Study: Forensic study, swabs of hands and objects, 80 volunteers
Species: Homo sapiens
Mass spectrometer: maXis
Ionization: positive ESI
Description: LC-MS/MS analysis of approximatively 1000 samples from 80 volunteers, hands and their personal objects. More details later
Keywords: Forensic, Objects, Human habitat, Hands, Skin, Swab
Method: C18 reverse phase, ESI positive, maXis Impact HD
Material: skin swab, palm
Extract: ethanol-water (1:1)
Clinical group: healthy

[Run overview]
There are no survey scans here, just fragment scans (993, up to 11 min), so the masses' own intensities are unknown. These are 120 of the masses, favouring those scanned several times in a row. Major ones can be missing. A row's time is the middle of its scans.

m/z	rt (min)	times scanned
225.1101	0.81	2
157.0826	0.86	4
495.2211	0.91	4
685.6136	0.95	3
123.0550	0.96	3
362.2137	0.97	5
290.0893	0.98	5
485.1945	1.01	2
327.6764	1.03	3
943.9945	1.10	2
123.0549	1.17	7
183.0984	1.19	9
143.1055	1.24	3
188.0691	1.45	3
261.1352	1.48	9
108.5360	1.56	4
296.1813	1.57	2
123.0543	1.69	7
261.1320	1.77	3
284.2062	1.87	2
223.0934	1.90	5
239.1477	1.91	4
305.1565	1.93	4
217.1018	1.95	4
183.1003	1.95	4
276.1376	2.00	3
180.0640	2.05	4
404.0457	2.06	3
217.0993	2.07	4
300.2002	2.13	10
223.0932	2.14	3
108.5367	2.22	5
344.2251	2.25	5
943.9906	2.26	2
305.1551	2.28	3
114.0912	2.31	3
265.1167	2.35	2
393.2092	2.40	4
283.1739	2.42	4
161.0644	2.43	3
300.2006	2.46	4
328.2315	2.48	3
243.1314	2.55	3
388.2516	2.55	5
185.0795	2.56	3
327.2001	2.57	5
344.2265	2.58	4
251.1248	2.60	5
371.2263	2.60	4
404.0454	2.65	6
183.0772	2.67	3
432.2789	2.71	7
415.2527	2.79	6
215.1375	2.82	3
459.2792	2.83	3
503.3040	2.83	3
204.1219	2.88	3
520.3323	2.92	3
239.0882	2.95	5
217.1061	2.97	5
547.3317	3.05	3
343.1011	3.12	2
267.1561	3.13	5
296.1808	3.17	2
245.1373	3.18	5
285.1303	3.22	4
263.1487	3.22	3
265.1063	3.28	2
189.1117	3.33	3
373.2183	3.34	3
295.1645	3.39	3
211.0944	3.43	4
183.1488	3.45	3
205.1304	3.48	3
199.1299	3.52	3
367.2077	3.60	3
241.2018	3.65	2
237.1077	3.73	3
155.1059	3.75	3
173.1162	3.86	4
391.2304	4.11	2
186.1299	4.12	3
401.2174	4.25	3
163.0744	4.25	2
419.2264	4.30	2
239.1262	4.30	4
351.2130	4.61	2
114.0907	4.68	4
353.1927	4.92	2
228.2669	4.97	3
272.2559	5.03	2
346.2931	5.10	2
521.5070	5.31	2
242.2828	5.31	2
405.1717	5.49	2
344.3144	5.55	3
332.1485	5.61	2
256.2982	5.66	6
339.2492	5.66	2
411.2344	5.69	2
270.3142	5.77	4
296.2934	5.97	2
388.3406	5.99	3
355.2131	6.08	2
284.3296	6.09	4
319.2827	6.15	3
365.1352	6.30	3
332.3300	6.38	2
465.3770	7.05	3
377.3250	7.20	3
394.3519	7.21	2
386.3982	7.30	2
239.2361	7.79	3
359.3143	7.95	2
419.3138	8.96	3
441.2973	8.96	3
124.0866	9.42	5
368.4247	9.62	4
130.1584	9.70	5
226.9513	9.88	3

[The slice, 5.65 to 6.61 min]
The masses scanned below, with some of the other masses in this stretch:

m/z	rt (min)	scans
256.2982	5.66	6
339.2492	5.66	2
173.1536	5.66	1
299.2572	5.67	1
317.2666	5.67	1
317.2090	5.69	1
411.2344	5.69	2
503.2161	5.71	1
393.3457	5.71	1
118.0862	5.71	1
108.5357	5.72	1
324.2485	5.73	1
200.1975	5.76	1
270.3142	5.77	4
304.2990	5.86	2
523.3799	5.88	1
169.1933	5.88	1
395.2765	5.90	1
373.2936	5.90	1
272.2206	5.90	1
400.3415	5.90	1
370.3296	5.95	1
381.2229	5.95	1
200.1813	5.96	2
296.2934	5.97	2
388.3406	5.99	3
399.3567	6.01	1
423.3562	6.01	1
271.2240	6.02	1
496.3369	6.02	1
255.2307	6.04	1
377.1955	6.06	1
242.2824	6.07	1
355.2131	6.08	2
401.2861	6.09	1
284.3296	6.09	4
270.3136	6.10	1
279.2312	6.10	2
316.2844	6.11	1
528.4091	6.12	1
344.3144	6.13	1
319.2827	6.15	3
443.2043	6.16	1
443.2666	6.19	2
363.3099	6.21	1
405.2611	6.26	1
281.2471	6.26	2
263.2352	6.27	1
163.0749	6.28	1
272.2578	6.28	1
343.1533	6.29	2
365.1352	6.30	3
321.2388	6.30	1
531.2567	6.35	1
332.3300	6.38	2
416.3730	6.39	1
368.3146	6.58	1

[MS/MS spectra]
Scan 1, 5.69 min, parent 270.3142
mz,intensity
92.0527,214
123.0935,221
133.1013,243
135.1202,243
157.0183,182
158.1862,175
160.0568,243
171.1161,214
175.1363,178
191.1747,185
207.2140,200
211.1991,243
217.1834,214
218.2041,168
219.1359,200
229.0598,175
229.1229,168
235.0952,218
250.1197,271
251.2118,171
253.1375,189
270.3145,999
Ion formula probably C18H40N+. Some main peaks are unassigned, so the spectrum may be mixed.

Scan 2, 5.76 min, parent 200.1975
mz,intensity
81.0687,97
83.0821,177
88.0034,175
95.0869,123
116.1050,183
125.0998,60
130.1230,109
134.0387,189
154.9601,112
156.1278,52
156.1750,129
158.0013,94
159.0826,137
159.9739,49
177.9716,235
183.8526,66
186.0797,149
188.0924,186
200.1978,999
No confident formula. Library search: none.

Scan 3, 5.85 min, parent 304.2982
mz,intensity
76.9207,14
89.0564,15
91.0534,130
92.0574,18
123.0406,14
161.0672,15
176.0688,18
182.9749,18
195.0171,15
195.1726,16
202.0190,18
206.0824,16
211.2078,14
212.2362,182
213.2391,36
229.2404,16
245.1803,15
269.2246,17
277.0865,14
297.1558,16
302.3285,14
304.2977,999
Composition C21H38N+; not identified further. Estimated probability 1.00.
Peaks: m/z 304.2977 C21H38N+ (precursor) | m/z 212.2362 C14H30N+ (C7H8 lost) | m/z 91.0534 C7H7+

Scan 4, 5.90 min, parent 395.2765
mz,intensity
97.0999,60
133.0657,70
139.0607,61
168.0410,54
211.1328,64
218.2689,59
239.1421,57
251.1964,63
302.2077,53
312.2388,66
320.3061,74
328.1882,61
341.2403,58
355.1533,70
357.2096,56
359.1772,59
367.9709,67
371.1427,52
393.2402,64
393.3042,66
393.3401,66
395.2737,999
Composition C21H40NaO5+; not identified further. This ion alone may not settle the call.

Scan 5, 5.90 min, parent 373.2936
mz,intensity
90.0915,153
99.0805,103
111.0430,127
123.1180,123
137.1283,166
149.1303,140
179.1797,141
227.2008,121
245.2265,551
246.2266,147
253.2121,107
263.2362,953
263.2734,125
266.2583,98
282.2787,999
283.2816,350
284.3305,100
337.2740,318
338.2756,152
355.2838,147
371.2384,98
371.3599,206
Composition C21H41O5+; not identified further. Estimated probability 0.96.
Peaks: m/z 355.2838 C21H39O4+ (H2O lost) | m/z 337.2740 C21H37O3+ (2 H2O lost) | m/z 263.2734 C19H35+ (C2H6O5 lost) | m/z 263.2362 C18H31O+ | m/z 245.2265 C18H29+ | m/z 227.2008 C14H27O2+ (C7H14O3 lost) | m/z 179.1797 C13H23+ (C8H18O5 lost) | m/z 111.0430 C6H7O2+ | m/z 99.0805 C6H11O+

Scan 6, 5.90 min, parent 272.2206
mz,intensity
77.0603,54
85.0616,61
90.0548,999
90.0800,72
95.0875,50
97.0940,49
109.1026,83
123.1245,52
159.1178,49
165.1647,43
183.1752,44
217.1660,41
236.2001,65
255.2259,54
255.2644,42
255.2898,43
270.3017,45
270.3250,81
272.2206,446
C15H30NO3+; most likely C15H29NO3 as [M+H]+. No structure assigned. Estimated probability 0.95.
Peaks: m/z 272.2206 C15H30NO3+ (precursor) | m/z 236.2001 C15H26NO+ (2 H2O lost) | m/z 90.0548 C3H8NO2+ (C12H22O lost) | m/z 77.0603 C3H9O2+ (C12H21NO lost)
Possible structures for C15H29NO3 [M+H]+ (probability): N-Dodecanoyl-N-methylglycine, CCCCCCCCCCCC(=O)N(C)CC(=O)O, p=0.24 | 2-(dodecanoylamino)propanoic acid, CCCCCCCCCCCC(=O)NC(C)C(=O)O, p=0.10 | 3-(dodecanoylamino)propanoic acid, CCCCCCCCCCCC(=O)NCCC(=O)O, p=0.05 | not listed, p=0.61

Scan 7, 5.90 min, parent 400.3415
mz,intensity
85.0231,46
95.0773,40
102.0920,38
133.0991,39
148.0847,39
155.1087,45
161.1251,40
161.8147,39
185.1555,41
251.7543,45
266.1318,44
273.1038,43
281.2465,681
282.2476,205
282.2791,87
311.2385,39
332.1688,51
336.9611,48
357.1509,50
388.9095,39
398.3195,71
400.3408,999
Composition C23H46NO4+; not identified further. Estimated probability 0.99.
Peaks: m/z 400.3408 C23H46NO4+ (precursor) | m/z 282.2791 C18H36NO+ (C5H10O3 lost) | m/z 281.2465 C18H33O2+ (C5H13NO2 lost) | m/z 102.0920 C5H12NO+

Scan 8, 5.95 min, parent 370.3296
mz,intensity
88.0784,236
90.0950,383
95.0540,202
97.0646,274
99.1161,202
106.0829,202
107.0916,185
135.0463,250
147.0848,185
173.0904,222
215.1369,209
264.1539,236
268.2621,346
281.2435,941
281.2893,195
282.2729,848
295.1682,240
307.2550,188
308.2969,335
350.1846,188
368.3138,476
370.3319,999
Composition C22H44NO3+; not identified further. Some main peaks are unassigned, so the spectrum may be mixed.

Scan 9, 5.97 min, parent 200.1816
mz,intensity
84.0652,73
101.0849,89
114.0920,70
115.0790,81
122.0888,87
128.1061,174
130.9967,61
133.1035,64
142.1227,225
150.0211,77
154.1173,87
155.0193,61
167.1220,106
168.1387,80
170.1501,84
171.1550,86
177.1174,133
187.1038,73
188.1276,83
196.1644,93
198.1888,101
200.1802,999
No confident formula. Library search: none.

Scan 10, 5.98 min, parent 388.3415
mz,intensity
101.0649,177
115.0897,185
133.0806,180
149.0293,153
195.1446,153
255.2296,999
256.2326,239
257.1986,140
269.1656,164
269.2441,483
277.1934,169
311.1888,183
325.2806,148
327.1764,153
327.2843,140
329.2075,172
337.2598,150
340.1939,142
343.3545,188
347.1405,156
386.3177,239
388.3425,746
Ion formula probably C22H46NO4+. Some main peaks are unassigned, so the spectrum may be mixed.

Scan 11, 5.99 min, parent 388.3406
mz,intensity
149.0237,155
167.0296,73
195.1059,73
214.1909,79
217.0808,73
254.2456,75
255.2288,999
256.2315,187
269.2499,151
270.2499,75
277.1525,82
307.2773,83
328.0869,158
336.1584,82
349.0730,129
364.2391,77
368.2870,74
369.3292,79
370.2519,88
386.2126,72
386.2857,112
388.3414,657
Ion formula probably C22H46NO4+. Some main peaks are unassigned, so the spectrum may be mixed.

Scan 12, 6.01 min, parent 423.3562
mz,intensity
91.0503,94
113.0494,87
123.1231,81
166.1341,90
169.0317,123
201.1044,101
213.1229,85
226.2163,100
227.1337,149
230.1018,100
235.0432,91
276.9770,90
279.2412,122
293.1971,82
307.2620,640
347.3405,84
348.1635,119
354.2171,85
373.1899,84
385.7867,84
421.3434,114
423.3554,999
Ion formula probably C25H47N2O3+. This scan alone may not settle the call.

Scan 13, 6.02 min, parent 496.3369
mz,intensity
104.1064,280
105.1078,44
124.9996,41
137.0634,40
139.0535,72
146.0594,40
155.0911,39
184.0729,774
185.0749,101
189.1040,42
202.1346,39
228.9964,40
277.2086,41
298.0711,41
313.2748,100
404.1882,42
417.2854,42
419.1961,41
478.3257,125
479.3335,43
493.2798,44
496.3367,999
Lipid: LPC 16:0 (C24H50NO7P, [M+H]+).
Peaks: m/z 496.3367 C24H51NO7P+ (precursor) | m/z 478.3257 C24H49NO6P+ (H2O lost) | m/z 184.0729 C5H15NO4P+ | m/z 146.0594 C9H8NO+ | m/z 139.0535 C11H7+ | m/z 124.9996 C2H6O4P+ | m/z 104.1064 C5H14NO+

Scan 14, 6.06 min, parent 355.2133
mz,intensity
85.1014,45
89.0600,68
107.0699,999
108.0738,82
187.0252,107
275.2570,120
Likely 2-(2-dodecoxyethoxy)ethyl hydrogen sulfate, CCCCCCCCCCCCOCCOCCOS(=O)(=O)O or a close isomer (C16H34O6S, [M+H]+). Estimated probability 0.74. Class: Organic sulfuric acids and derivatives.
Peaks: m/z 275.2570 C16H35O3+ (SO3 lost) | m/z 187.0252 C4H11O6S+ (C12H24 lost) | m/z 107.0699 C4H11O3+ | m/z 89.0600 C4H9O2+ | m/z 85.1014 C6H13+

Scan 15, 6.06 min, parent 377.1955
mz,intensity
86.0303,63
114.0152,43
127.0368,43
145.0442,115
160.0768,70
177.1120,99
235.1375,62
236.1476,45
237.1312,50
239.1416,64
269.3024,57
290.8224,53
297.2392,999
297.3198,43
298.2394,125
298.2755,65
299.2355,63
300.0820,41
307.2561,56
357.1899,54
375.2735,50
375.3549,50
Elutes with scan 14, and together they fit one molecule, C16H34O6S, as [M+H]+ there and [M+Na]+ here. Likely 2-(2-dodecoxyethoxy)ethyl hydrogen sulfate, CCCCCCCCCCCCOCCOCCOS(=O)(=O)O or a close isomer (C16H34O6S, [M+Na]+). Estimated probability 0.71. Class: Organic sulfuric acids and derivatives. This ion alone may not settle the call.
Peaks: m/z 297.2392 C16H34NaO3+ (SO3 lost) | m/z 177.1120 C8H17O4+ | m/z 127.0368 C4H8NaO3+

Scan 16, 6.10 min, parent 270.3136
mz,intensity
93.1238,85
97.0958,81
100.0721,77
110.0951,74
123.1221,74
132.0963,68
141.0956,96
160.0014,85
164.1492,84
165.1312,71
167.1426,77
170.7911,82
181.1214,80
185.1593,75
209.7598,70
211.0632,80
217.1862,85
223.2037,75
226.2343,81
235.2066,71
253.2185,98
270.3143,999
Ion formula probably C18H40N+. This scan alone may not settle the call.

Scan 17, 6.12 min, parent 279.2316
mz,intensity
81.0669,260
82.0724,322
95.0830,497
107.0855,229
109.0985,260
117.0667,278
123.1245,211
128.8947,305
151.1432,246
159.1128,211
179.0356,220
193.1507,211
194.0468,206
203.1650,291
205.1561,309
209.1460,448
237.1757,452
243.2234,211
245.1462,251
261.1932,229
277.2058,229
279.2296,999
Ion formula probably C18H31O2+. Some main peaks are unassigned, so the spectrum may be mixed.

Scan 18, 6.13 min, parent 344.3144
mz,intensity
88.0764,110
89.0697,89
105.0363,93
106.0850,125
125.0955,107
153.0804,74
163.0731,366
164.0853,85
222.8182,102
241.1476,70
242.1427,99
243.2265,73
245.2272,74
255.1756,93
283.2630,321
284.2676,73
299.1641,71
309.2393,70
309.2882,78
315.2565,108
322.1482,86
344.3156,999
Ion formula probably C20H42NO3+.

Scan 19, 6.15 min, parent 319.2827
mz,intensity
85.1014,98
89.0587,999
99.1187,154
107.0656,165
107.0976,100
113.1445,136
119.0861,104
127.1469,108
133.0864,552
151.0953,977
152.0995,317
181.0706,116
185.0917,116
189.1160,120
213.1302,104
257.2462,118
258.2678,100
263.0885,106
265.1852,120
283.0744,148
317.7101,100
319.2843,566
[M+H]+ of C18H38O4; a weak lead is Triethylene Glycol Monododecyl Ether, CCCCCCCCCCCCOCCOCCOCCO or something close to it. This scan alone may not settle the call. Estimated probability 0.54.
Peaks: m/z 319.2843 C18H39O4+ (precursor) | m/z 257.2462 C16H33O2+ (C2H6O2 lost) | m/z 151.0953 C6H15O4+ (C12H24 lost) | m/z 127.1469 C9H19+ (C9H20O4 lost) | m/z 119.0861 C9H11+ | m/z 85.1014 C6H13+
Possible structures for C18H38O4 [M+H]+ (probability): Triethylene Glycol Monododecyl Ether, CCCCCCCCCCCCOCCOCCOCCO, p=0.18 | 2-[2-[2-(4-methylundecoxy)ethoxy]ethoxy]ethanol, CCCCCCCC(C)CCCOCCOCCOCCO, p=0.03 | not listed, p=0.79

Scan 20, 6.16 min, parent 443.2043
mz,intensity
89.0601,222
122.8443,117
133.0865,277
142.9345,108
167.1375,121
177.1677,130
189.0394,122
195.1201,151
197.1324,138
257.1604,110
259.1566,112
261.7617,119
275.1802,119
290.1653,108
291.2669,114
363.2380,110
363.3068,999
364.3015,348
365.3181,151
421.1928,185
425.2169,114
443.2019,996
Mass differences fit HPO3 to 363.2380. Fragments with one fitting formula: 89.0601 C4H9O2+. Commonly read as 89.0601 (polyethylene glycol unit), though other structures fit. No confident formula. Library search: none.

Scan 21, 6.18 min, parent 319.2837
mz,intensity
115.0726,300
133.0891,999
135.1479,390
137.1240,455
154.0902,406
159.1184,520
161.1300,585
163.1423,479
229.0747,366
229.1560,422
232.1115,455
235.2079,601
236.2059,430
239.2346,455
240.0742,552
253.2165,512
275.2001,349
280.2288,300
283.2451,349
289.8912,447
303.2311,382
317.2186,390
Composition C18H39O4+; not identified further. This scan alone may not settle the call. Some main peaks are unassigned, so the spectrum may be mixed.

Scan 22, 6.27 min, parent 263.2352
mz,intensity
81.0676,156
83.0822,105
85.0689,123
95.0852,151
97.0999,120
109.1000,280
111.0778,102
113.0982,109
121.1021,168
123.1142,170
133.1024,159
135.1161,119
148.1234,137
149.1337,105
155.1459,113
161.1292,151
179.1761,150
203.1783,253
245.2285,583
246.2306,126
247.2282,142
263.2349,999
Composition C18H31O+; not identified further.

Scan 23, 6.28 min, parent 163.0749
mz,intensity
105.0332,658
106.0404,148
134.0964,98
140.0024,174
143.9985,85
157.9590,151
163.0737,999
C10H11O2+; most likely C10H10O2 as [M+H]+. No structure assigned. Estimated probability 0.98.
Peaks: m/z 163.0737 C10H11O2+ (precursor) | m/z 106.0404 C7H6O+• | m/z 105.0332 C7H5O+ (C3H6O lost)
Possible structures for C10H10O2 [M+H]+ (probability): Benzoylacetone, CC(=O)CC(=O)c1ccccc1, p=0.44 | Allyl benzoate, C=CCOC(=O)c1ccccc1, p=0.10 | 1-(7-methoxycyclohepta-1,3,4,6-tetraen-1-yl)ethanone, COC1=CC=C=CC=C1C(C)=O, p=0.08 | not listed, p=0.38

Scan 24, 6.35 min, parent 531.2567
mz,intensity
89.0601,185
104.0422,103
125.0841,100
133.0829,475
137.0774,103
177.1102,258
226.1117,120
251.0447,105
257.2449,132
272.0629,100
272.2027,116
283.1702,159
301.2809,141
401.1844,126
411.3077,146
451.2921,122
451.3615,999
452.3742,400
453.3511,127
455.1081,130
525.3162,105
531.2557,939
Mass differences fit HPO3 to 451.2921. Fragments with one fitting formula: 89.0601 C4H9O2+. Commonly read as 89.0601 (polyethylene glycol unit), though other structures fit. No confident formula. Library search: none.

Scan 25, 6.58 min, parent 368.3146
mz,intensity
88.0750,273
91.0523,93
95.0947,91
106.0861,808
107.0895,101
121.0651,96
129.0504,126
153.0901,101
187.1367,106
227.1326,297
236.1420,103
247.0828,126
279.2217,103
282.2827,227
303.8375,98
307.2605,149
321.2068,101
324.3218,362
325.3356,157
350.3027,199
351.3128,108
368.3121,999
Tentatively the lipid FA 18:2 amide of diethanolamine (C22H41NO3, [M+H]+).

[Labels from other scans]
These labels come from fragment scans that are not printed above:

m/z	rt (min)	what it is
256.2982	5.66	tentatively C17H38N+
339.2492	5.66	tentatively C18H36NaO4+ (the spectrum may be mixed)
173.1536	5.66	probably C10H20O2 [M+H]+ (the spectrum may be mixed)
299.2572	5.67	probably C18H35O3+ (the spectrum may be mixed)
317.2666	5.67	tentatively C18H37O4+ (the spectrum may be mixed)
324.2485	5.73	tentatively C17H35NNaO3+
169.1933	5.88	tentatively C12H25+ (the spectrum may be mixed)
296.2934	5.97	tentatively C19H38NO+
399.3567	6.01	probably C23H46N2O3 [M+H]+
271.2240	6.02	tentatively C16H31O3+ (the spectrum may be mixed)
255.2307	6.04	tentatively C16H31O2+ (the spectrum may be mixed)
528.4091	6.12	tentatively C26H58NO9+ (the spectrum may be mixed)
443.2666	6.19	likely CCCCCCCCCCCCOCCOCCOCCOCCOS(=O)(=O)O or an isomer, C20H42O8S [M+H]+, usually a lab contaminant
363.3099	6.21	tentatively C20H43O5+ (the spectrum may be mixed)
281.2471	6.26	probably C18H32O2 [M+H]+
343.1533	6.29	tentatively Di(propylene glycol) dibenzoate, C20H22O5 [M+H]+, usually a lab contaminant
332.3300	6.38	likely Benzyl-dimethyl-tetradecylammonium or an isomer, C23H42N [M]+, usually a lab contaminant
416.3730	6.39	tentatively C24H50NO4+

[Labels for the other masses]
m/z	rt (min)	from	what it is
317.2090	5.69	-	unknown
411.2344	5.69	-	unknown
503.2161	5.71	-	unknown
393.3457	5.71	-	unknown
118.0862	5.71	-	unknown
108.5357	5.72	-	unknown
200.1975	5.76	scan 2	unknown
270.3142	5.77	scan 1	tentatively C18H40N+ (the spectrum may be mixed)
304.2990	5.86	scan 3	C21H38N+
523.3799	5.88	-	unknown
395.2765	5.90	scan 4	probably C21H40NaO5+
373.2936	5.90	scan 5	C21H41O5+
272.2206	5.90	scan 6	probably C15H29NO3 [M+H]+
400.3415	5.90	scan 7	C23H46NO4+
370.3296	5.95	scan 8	probably C22H44NO3+ (the spectrum may be mixed)
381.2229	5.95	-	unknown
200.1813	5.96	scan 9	unknown
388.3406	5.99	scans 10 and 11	tentatively C22H46NO4+ (the spectrum may be mixed)
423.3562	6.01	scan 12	tentatively C25H47N2O3+
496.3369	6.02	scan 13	LPC 16:0, C24H50NO7P [M+H]+
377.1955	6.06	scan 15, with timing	probably [M+Na]+ of the molecule that gives 355.2131 (likely 2-(2-dodecoxyethoxy)ethyl hydrogen sulfate or an isomer), usually a lab contaminant
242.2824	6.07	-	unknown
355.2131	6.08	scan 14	likely 2-(2-dodecoxyethoxy)ethyl hydrogen sulfate or an isomer, C16H34O6S [M+H]+, usually a lab contaminant
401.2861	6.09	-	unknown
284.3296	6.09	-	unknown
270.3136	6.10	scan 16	tentatively C18H40N+
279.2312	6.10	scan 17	tentatively C18H31O2+ (the spectrum may be mixed)
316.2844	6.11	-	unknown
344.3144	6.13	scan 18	tentatively C20H42NO3+
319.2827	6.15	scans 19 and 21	tentatively Triethylene Glycol Monododecyl Ether or an isomer, C18H38O4 [M+H]+, usually a lab contaminant
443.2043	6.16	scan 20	unknown
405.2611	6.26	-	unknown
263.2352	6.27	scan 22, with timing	probably [M+H-H2O]+ of the molecule that gives 281.2471 (C18H32O2)
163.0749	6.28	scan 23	probably C10H10O2 [M+H]+
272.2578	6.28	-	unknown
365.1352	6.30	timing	probably [M+Na]+ of the molecule that gives 343.1533 (tentatively Di(propylene glycol) dibenzoate), usually a lab contaminant
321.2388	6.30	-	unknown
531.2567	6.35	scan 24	unknown
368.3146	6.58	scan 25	tentatively FA 18:2 amide of diethanolamine, C22H41NO3 [M+H]+, usually a lab contaminant

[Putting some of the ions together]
- At 6.08 min, 2 masses probably come from one molecule, likely 2-(2-dodecoxyethoxy)ethyl hydrogen sulfate or an isomer (C16H34O6S), usually a lab contaminant: 355.2131 [M+H]+ and 377.1955 [M+Na]+.
- At 6.26 min, 2 masses probably come from one molecule, C18H32O2: 281.2471 [M+H]+ and 263.2352 [M+H-H2O]+.
- At 6.29 min, 2 masses probably come from one molecule, tentatively Di(propylene glycol) dibenzoate (C20H22O5), usually a lab contaminant: 343.1533 [M+H]+ and 365.1352 [M+Na]+.